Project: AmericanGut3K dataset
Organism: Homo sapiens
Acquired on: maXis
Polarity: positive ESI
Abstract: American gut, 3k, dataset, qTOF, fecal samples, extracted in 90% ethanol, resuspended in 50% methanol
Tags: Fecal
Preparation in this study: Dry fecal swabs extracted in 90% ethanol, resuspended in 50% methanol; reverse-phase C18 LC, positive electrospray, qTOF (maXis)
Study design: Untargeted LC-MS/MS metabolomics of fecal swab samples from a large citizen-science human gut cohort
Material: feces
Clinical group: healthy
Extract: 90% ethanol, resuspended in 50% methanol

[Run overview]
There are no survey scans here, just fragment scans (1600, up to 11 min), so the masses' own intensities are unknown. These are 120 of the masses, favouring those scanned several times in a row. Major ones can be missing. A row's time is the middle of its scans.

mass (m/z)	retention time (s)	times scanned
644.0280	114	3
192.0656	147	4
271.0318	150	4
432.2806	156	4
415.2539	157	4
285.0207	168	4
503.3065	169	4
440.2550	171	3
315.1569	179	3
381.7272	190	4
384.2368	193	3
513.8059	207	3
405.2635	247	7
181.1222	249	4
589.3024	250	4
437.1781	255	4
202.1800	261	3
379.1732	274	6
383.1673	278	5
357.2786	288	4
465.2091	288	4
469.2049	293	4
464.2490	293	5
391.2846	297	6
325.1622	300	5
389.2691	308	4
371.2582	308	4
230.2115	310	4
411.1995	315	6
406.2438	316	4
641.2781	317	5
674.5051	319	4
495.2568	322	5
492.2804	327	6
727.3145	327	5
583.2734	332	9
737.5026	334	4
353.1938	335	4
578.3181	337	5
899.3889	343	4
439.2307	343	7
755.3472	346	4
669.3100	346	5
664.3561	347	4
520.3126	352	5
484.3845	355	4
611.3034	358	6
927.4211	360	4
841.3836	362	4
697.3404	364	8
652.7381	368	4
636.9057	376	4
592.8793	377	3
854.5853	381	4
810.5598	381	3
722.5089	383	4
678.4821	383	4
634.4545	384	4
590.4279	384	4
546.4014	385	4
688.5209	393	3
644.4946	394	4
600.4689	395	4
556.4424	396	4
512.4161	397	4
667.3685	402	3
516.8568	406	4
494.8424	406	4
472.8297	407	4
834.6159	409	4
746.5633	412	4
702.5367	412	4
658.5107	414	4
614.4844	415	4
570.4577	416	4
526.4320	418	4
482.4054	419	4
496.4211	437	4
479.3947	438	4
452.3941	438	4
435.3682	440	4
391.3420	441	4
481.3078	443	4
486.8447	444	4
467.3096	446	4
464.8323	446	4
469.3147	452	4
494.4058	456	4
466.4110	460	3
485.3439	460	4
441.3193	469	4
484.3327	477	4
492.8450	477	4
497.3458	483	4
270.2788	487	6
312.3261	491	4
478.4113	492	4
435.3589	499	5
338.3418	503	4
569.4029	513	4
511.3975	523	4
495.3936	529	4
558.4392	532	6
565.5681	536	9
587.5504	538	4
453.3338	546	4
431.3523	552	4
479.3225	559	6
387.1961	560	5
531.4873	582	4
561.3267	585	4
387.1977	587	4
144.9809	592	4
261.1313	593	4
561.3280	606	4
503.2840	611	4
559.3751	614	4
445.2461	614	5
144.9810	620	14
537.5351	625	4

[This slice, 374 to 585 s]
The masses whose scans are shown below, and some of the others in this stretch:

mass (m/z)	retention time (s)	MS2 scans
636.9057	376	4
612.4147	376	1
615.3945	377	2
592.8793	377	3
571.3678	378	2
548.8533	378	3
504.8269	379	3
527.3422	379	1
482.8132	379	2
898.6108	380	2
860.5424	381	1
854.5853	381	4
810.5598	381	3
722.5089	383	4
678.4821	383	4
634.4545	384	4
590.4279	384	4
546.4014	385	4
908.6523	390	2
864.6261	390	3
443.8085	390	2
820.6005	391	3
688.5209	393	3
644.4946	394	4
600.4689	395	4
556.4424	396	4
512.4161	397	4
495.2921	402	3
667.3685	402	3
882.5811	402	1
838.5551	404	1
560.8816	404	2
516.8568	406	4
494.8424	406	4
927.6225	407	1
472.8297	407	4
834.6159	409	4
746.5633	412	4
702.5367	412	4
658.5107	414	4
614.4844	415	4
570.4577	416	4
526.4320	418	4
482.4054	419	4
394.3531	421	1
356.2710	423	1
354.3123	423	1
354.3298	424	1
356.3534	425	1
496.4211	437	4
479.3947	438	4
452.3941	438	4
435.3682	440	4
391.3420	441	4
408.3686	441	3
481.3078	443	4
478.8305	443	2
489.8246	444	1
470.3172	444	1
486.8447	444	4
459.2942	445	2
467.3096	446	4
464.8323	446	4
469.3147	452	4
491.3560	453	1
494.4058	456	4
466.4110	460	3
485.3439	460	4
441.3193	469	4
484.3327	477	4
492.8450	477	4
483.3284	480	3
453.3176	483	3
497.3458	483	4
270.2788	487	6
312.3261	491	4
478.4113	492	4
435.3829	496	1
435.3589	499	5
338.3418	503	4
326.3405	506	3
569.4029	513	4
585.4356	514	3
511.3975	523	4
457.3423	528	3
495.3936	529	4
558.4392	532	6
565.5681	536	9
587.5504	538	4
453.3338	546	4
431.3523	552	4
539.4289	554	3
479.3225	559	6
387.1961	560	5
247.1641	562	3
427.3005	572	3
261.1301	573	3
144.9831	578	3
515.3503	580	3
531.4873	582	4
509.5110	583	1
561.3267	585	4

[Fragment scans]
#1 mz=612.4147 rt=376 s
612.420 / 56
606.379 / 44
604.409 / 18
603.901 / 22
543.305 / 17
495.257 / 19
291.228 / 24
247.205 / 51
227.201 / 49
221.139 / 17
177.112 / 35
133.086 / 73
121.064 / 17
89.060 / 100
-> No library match. No confident formula. By mass alone: 89.060 C4H9O2+. Possible markers: 89.060 (polyethylene glycol unit).

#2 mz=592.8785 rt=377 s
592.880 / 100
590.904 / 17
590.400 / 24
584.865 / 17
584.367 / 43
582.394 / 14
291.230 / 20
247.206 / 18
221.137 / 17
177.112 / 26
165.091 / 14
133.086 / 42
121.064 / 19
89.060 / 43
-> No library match. No confident formula. By mass alone: 89.060 C4H9O2+. Possible markers: 89.060 (polyethylene glycol unit).

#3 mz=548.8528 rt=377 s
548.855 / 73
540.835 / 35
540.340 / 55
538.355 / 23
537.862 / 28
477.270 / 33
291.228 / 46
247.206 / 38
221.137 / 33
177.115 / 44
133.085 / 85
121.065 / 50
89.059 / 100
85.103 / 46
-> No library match. No confident formula. By mass alone: 121.065 C8H9O+, 89.059 C4H9O2+. Possible markers: 89.059 (polyethylene glycol unit).

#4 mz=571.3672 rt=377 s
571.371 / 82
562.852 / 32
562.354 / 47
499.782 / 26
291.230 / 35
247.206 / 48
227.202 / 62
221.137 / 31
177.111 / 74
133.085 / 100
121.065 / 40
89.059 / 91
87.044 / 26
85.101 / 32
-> Tentative composition C27H55O12+. This scan alone may not settle the call. (p = 0.79).
Peaks: 571.371 C27H55O12+ (precursor); 291.230 C19H31O2+; 247.206 C17H27O+; 221.137 C10H21O5+; 177.111 C8H17O4+; 133.085 C6H13O3+; 121.065 C8H9O+; 89.059 C4H9O2+; 87.044 C4H7O2+; 85.101 C6H13+

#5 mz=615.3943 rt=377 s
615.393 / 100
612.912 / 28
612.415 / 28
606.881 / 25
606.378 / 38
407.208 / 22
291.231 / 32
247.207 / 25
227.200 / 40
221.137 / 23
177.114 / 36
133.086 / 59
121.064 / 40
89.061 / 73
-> Tentative composition C29H59O13+. This scan alone may not settle the call.

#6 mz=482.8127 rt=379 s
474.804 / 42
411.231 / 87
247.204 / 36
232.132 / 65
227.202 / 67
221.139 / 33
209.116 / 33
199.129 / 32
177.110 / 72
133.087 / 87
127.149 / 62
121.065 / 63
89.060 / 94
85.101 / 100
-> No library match. No confident formula. By mass alone: 133.087 C6H13O3+, 121.065 C8H9O+, 89.060 C4H9O2+, 85.101 C6H13+. Possible markers: 133.087 (polyethylene glycol unit), 89.060 (polyethylene glycol unit).

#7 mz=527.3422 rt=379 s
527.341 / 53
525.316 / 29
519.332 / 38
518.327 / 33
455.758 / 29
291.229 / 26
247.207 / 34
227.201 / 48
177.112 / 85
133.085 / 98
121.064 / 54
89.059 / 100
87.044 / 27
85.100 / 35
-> Tentative composition C25H51O11+. This scan alone may not settle the call. (p = 0.74).
Peaks: 527.341 C25H51O11+ (precursor); 247.207 C17H27O+; 227.201 C14H27O2+; 177.112 C8H17O4+; 133.085 C6H13O3+; 121.064 C8H9O+; 89.059 C4H9O2+; 87.044 C4H7O2+; 85.100 C6H13+

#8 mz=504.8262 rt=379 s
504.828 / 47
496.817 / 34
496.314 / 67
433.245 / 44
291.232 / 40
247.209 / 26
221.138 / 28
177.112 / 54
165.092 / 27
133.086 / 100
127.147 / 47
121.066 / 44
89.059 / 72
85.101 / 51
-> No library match. No confident formula. By mass alone: 165.092 C10H13O2+, 133.086 C6H13O3+, 127.147 C9H19+, 89.059 C4H9O2+, 85.101 C6H13+. Possible markers: 133.086 (polyethylene glycol unit), 89.059 (polyethylene glycol unit).

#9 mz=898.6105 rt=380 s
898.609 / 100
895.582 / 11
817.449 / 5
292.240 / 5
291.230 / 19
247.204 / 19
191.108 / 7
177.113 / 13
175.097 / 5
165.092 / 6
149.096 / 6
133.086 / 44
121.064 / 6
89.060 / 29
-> Ion C45H88NO16+, likely [M+NH4]+ of C45H84O16; structure open. (p = 0.75).
Peaks: 898.609 C45H88NO16+ (precursor); 292.240 C19H32O2+•; 291.230 C19H31O2+; 247.204 C17H27O+; 177.113 C8H17O4+; 175.097 C8H15O4+; 149.096 C10H13O+; 133.086 C6H13O3+; 121.064 C8H9O+; 89.060 C4H9O2+
Possible structures for C45H84O16 [M+NH4]+ (probability): CCCCCCCCCc1ccc(OCCOCCOCCOCCOCCOCCOCCOCCOCCOCCOCCOCCOCCOCCOCCO)cc1 (19%); CCCCCCC(C)(C)c1ccc(OCCOCCOCCOCCOCCOCCOCCOCCOCCOCCOCCOCCOCCOCCOCCO)cc1 (11%); something else (70%)

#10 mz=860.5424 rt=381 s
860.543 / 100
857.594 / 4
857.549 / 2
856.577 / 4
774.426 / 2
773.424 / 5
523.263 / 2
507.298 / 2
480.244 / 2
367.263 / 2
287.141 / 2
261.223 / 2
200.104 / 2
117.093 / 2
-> Tentative composition C43H80NaO15+. What was isolated is the M+1 isotope of that ion.

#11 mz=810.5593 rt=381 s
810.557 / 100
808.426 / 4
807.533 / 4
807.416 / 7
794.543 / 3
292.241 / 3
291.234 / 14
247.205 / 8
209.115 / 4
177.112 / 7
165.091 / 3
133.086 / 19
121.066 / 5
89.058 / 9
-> Tentatively CCCCCCCCCc1ccc(OCCOCCOCCOCCOCCOCCOCCOCCOCCOCCOCCOCCOCCO)cc1 (C41H76O14, [M+NH4]+). This scan alone may not settle the call. (p = 0.62).
Peaks: 810.557 C41H80NO14+ (precursor); 292.241 C19H32O2+•; 247.205 C17H27O+; 177.112 C8H17O4+; 165.091 C10H13O2+; 133.086 C6H13O3+; 89.058 C4H9O2+
Possible structures for C41H76O14 [M+NH4]+ (probability): CCCCCCCCCc1ccc(OCCOCCOCCOCCOCCOCCOCCOCCOCCOCCOCCOCCOCCO)cc1 (62%); something else (38%)

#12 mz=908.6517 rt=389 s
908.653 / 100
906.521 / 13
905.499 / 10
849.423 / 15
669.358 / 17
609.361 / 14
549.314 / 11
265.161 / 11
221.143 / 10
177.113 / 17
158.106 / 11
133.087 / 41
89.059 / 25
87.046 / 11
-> Tentative composition C44H94NO17+. This scan alone may not settle the call.

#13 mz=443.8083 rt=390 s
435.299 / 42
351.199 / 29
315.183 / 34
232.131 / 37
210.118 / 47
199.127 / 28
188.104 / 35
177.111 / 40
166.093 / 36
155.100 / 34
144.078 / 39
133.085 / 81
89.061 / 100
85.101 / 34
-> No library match. No confident formula. By mass alone: 85.101 C6H13+.

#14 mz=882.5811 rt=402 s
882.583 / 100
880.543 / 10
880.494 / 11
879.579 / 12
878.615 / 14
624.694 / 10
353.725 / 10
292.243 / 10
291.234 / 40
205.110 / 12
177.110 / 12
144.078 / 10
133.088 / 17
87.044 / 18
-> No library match. No confident formula. By mass alone: 87.044 C4H7O2+.

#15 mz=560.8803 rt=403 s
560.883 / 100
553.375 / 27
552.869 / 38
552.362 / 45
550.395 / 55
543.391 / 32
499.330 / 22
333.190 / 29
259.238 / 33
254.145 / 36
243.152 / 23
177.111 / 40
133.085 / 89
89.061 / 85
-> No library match. No confident formula. By mass alone: 89.061 C4H9O2+. Possible markers: 89.061 (polyethylene glycol unit).

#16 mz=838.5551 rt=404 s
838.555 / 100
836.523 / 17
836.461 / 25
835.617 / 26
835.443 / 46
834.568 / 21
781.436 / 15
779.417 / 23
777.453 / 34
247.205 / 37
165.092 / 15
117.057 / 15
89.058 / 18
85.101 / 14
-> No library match. No confident formula. By mass alone: 85.101 C6H13+.

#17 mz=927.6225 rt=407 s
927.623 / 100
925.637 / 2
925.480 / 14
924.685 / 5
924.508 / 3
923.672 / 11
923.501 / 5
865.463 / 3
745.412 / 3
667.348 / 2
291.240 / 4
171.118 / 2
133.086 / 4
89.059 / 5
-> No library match. No confident formula. By mass alone: 171.118 C13H15+, 133.086 C6H13O3+, 89.059 C4H9O2+. Possible markers: 133.086 (polyethylene glycol unit), 89.059 (polyethylene glycol unit).

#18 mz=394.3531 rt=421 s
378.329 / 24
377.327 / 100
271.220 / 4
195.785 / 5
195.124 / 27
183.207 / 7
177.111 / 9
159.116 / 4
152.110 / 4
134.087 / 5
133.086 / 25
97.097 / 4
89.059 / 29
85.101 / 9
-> Ion C21H48NO5+, likely [M+NH4]+ of C21H44O5; structure open. This scan alone may not settle the call. (p = 0.92).
Peaks: 377.327 C21H45O5+ loss of NH3; 159.116 C12H15+; 85.101 C6H13+
Possible structures for C21H44O5 [M+NH4]+ (probability): 2-[2-[2-(2-tridecoxyethoxy)ethoxy]ethoxy]ethanol, CCCCCCCCCCCCCOCCOCCOCCOCCO (21%); 2-[2-[2-[2-(11-methyldodecoxy)ethoxy]ethoxy]ethoxy]ethanol, CC(C)CCCCCCCCCCOCCOCCOCCOCCO (9%); CCCCCCCCCC(C)CCOCCOCCOCCOCCO (in silico) (3%); something else (67%)

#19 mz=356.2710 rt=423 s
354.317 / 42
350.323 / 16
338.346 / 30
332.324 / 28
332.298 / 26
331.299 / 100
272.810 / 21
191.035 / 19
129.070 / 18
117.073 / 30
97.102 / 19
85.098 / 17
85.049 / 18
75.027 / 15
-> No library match. No confident formula. By mass alone: 129.070 C10H9+, 97.102 C7H13+.

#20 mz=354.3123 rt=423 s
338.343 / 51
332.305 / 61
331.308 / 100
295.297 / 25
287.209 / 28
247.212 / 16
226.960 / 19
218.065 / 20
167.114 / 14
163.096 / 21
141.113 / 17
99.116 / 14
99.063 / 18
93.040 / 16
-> Tentative composition C23H41NNa+. Another ion of the same compound would help confirm this. Some main peaks are unassigned, so the spectrum may be mixed.

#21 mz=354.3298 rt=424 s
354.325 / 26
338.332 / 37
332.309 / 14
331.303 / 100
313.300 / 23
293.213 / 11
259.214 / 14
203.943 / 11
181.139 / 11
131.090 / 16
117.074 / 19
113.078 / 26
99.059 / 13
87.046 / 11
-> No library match. No confident formula.

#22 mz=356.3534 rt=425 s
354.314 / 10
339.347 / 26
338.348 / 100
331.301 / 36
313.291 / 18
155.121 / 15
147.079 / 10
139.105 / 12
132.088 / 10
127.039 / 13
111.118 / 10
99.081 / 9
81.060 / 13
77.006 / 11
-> Ion formula C22H46NO2+; adduct and structure open. This scan alone may not settle the call.

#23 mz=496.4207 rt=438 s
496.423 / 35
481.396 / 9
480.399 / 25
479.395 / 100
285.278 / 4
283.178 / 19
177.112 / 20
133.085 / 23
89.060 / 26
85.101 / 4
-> [M+NH4]+ of C26H54O7; a weak lead is 3,6,9,12,15,18-Hexaoxadotriacontan-1-ol, CCCCCCCCCCCCCCOCCOCCOCCOCCOCCOCCO or something close to it. (p = 0.67). Likely class: Organooxygen compounds.
Peaks: 496.423 C26H58NO7+ (precursor); 479.395 C26H55O7+ loss of NH3

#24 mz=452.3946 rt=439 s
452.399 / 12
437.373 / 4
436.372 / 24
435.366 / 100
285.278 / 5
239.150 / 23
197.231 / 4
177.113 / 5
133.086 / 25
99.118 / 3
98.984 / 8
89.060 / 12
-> [M+NH4]+ of C24H50O6; a weak lead is CCCCCCCCCCCCCCOCCOCCOCCOCCOCCO or something close to it. (p = 0.64).
Peaks: 435.366 C24H51O6+ loss of NH3

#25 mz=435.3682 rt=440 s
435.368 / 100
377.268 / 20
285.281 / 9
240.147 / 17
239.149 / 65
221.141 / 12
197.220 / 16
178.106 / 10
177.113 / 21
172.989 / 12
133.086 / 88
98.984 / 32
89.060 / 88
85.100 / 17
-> Appears at about the same time as scan 24, and together they fit one molecule, C24H50O6, as [M+NH4]+ there and [M+H]+ here. That would make the ion C24H51O6+.
Peaks: 435.368 C24H51O6+ (precursor); 239.149 C10H23O6+; 85.100 C6H13+
Possible structures for C24H50O6 [M+H]+ (probability): CCCCCCCCCCCCCCOCCOCCOCCOCCOCCO (31%); CCCCCCCOCCOCCOCCOCCOCCOCCCCCCC (13%); CCCCCCCCOCCOCCOCCOCCOCCOCCCCCC (4%); CCCCCCCCCCOCCOCCOCCOCCOCCOCCCC (4%); something else (48%)

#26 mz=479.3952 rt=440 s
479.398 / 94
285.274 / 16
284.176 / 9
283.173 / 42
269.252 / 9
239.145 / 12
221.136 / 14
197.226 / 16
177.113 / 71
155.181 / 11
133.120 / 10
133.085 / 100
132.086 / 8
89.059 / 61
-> Appears at about the same time as scan 23, and the two masses fit one molecule, C26H54O7, as [M+NH4]+ there and [M+H]+ here. From this scan alone: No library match. Formula candidates: C26H55O7+, score 0.35. By mass alone: 89.059 C4H9O2+. Possible markers: 89.059 (polyethylene glycol unit).

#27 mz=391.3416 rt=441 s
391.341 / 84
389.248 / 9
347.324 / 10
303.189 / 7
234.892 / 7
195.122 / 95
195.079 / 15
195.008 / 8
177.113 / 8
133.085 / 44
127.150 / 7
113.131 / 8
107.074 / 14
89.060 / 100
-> Ion C22H47O5+, likely [M+H]+ of C22H46O5; structure open. This scan alone may not settle the call. (p = 0.74).
Peaks: 391.341 C22H47O5+ (precursor); 195.122 C8H19O5+
Possible structures for C22H46O5 [M+H]+ (probability): 2-[2-[2-(2-tetradecoxyethoxy)ethoxy]ethoxy]ethanol, CCCCCCCCCCCCCCOCCOCCOCCOCCO (33%); 2-[2-[2-(2-tetradecan-6-yloxyethoxy)ethoxy]ethoxy]ethanol, CCCCCCCCC(CCCCC)OCCOCCOCCOCCO (4%); something else (63%)

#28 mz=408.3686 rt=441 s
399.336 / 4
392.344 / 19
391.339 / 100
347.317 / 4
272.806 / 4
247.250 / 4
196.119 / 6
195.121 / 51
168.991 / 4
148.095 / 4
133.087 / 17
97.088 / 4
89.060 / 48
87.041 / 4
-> Comes out with scan 27, and the two masses fit one molecule, C22H46O5, as [M+H]+ there and [M+NH4]+ here. So this ion is probably C22H50NO5+.
Peaks: 391.339 C22H47O5+ loss of NH3
Possible structures for C22H46O5 [M+NH4]+ (probability): 2-[2-[2-(2-tetradecoxyethoxy)ethoxy]ethoxy]ethanol, CCCCCCCCCCCCCCOCCOCCOCCOCCO (24%); something else (76%)

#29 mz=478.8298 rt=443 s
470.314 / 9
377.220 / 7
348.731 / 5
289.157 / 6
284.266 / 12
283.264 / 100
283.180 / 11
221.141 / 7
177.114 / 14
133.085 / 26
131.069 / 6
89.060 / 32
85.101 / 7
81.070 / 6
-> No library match. No confident formula. By mass alone: 89.060 C4H9O2+, 85.101 C6H13+, 81.070 C6H9+. Possible markers: 89.060 (polyethylene glycol unit).

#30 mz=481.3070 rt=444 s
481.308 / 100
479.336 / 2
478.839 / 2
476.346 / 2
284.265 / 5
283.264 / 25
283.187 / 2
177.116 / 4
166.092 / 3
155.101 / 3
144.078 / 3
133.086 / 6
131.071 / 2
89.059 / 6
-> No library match. No confident formula. By mass alone: 133.086 C6H13O3+, 89.059 C4H9O2+. Possible markers: 133.086 (polyethylene glycol unit), 89.059 (polyethylene glycol unit).

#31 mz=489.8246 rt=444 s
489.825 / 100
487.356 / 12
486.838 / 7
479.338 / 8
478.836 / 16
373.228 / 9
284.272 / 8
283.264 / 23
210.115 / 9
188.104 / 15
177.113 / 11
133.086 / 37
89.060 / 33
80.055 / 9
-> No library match. No confident formula. By mass alone: 133.086 C6H13O3+, 89.060 C4H9O2+. Possible markers: 133.086 (polyethylene glycol unit), 89.060 (polyethylene glycol unit).

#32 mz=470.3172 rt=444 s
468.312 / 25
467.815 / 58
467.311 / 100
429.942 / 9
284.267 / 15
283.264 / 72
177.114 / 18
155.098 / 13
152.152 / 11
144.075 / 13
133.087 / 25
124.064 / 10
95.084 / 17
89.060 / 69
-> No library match. No confident formula. By mass alone: 144.075 C5H10N3O2+, 89.060 C4H9O2+. Possible markers: 89.060 (polyethylene glycol unit).

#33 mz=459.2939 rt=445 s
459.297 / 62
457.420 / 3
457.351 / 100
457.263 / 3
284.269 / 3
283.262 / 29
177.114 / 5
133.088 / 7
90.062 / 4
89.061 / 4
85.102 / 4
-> Tentative composition C24H43O8+. This scan alone may not settle the call.

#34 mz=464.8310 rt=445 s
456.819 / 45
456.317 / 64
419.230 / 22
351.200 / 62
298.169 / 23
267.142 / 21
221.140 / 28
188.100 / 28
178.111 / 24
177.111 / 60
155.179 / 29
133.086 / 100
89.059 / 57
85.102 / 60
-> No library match. No confident formula. By mass alone: 155.179 C11H23+, 133.086 C6H13O3+, 89.059 C4H9O2+, 85.102 C6H13+. Possible markers: 133.086 (polyethylene glycol unit), 89.059 (polyethylene glycol unit).

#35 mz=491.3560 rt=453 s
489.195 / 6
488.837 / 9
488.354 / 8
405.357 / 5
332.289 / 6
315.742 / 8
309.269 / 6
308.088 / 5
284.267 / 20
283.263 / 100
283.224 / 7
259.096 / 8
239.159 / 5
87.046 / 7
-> [M+H]+ of C26H50O8; a weak lead is CCCCCCCCCCCCCCCC(=O)OCCOCCOCCOCCOCC(=O)O or something close to it. This scan alone may not settle the call. (p = 0.67).
Peaks: 405.357 C23H49O5+ loss of C3H2O3; 283.263 C18H35O2+; 283.224 C17H31O3+

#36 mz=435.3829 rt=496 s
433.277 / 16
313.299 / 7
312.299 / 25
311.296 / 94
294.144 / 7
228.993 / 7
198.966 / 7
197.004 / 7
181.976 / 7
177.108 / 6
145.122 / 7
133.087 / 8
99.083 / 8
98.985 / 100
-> Tentative composition C28H51O3+. Another ion of the same compound would help confirm this.

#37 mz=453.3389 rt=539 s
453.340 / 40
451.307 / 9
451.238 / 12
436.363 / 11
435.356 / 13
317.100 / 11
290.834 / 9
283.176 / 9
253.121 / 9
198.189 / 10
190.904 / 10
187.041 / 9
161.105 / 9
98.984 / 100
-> Tentative composition C30H45O3+. This scan alone may not settle the call. Some main peaks are unassigned, so the spectrum may be mixed.

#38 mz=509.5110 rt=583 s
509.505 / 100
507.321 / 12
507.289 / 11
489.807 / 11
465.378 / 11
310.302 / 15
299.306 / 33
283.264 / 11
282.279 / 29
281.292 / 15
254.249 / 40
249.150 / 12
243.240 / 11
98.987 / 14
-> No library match. No confident formula.

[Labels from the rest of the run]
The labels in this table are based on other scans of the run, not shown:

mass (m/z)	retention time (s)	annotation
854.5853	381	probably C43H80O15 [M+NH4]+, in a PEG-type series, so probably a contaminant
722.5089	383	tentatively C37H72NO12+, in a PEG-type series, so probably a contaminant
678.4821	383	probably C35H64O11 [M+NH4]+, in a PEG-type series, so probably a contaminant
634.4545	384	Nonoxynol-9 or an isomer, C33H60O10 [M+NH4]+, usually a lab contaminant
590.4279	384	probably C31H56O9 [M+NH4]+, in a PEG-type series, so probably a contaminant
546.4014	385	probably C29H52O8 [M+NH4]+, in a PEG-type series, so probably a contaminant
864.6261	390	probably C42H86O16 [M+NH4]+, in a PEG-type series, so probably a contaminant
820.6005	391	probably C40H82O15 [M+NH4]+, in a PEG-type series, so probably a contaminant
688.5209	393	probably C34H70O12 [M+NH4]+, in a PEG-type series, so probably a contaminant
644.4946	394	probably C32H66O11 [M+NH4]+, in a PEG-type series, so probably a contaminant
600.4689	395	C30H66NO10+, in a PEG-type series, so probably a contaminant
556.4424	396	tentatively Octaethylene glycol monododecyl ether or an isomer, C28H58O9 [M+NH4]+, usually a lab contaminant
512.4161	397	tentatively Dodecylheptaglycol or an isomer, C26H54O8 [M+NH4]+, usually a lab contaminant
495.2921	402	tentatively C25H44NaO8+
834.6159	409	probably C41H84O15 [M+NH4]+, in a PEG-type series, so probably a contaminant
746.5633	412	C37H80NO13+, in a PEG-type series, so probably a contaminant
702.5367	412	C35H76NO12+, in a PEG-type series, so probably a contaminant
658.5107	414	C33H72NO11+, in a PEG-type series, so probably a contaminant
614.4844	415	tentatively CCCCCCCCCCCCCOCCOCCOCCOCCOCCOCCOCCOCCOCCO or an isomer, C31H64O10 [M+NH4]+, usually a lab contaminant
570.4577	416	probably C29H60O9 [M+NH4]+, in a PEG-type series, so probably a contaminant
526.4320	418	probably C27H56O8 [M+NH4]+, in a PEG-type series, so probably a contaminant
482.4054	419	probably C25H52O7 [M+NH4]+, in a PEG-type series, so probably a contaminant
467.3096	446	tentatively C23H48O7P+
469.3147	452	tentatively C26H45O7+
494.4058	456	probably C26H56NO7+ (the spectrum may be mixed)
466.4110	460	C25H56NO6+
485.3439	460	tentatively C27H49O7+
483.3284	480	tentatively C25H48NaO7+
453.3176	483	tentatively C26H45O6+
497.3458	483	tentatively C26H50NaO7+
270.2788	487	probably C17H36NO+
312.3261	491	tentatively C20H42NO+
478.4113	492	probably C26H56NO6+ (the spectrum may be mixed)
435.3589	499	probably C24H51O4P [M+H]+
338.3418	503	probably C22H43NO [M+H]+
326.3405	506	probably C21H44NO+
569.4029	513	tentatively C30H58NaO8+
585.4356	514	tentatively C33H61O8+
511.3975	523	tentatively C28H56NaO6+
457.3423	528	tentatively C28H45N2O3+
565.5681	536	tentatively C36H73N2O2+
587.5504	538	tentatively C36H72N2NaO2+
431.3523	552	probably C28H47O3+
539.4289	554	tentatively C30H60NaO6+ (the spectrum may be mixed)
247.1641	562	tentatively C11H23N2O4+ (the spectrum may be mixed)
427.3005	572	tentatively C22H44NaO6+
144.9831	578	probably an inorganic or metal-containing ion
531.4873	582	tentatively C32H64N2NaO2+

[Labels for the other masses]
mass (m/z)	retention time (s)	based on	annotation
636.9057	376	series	likely a PEG-type polymer or detergent, in a series 44.026 Da apart in neutral mass
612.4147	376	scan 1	no label
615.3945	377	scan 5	tentatively C29H59O13+, in a PEG-type series, so probably a contaminant
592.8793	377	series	likely a PEG-type polymer or detergent, in a series 44.026 Da apart in neutral mass
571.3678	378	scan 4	tentatively C27H55O12+, in a PEG-type series, so probably a contaminant
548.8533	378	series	likely a PEG-type polymer or detergent, in a series 44.026 Da apart in neutral mass
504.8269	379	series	likely a PEG-type polymer or detergent, in a series 44.026 Da apart in neutral mass
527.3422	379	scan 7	tentatively C25H51O11+, in a PEG-type series, so probably a contaminant
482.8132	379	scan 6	no label
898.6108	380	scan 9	probably C45H84O16 [M+NH4]+, in a PEG-type series, so probably a contaminant
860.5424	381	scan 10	perhaps an isotope peak of C43H80NaO15+
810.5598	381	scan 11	tentatively CCCCCCCCCc1ccc(OCCOCCOCCOCCOCCOCCOCCOCCOCCOCCOCCOCCOCCO)cc1, C41H76O14 [M+NH4]+, usually a lab contaminant
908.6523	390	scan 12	tentatively C44H94NO17+, in a PEG-type series, so probably a contaminant
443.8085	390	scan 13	no label
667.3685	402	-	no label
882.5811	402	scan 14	no label
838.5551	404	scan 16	no label
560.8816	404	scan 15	no label
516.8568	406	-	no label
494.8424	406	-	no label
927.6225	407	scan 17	no label
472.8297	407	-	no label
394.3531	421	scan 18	probably C21H44O5 [M+NH4]+, in a PEG-type series, so probably a contaminant
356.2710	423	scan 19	no label
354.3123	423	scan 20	tentatively C23H41NNa+ (the spectrum may be mixed)
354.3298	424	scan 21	no label
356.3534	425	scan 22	probably C22H46NO2+
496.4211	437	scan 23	tentatively 3,6,9,12,15,18-Hexaoxadotriacontan-1-ol or an isomer, C26H54O7 [M+NH4]+, usually a lab contaminant
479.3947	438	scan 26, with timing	probably [M+H]+ of the molecule that gives 496.4211 (tentatively 3,6,9,12,15,18-Hexaoxadotriacontan-1-ol or an isomer), usually a lab contaminant
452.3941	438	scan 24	tentatively CCCCCCCCCCCCCCOCCOCCOCCOCCOCCO or an isomer, C24H50O6 [M+NH4]+, usually a lab contaminant
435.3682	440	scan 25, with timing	probably [M+H]+ of the molecule that gives 452.3941 (tentatively CCCCCCCCCCCCCCOCCOCCOCCOCCOCCO or an isomer), usually a lab contaminant
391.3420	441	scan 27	probably C22H46O5 [M+H]+
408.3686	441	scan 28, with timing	probably [M+NH4]+ of the molecule that gives 391.3420 (C22H46O5)
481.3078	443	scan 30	no label
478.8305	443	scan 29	no label
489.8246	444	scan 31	no label
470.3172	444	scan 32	no label
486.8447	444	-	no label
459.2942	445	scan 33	tentatively C24H43O8+
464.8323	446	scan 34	no label
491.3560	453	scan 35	tentatively CCCCCCCCCCCCCCCC(=O)OCCOCCOCCOCCOCC(=O)O or an isomer, C26H50O8 [M+H]+, usually a lab contaminant
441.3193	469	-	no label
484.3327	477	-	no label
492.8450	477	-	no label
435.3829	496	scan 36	tentatively C28H51O3+
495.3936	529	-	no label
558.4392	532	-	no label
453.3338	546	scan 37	tentatively C30H45O3+ (the spectrum may be mixed)
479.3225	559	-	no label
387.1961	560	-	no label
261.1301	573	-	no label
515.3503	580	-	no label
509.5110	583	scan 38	no label
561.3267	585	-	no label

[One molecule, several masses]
- At 437 s, 2 masses probably come from one molecule, tentatively 3,6,9,12,15,18-Hexaoxadotriacontan-1-ol or an isomer (C26H54O7), usually a lab contaminant: 496.4211 [M+NH4]+ and 479.3947 [M+H]+.
- At 438 s, 2 masses probably come from one molecule, tentatively CCCCCCCCCCCCCCOCCOCCOCCOCCOCCO or an isomer (C24H50O6), usually a lab contaminant: 452.3941 [M+NH4]+ and 435.3682 [M+H]+.
- At 441 s, 2 masses probably come from one molecule, C22H46O5: 391.3420 [M+H]+ and 408.3686 [M+NH4]+.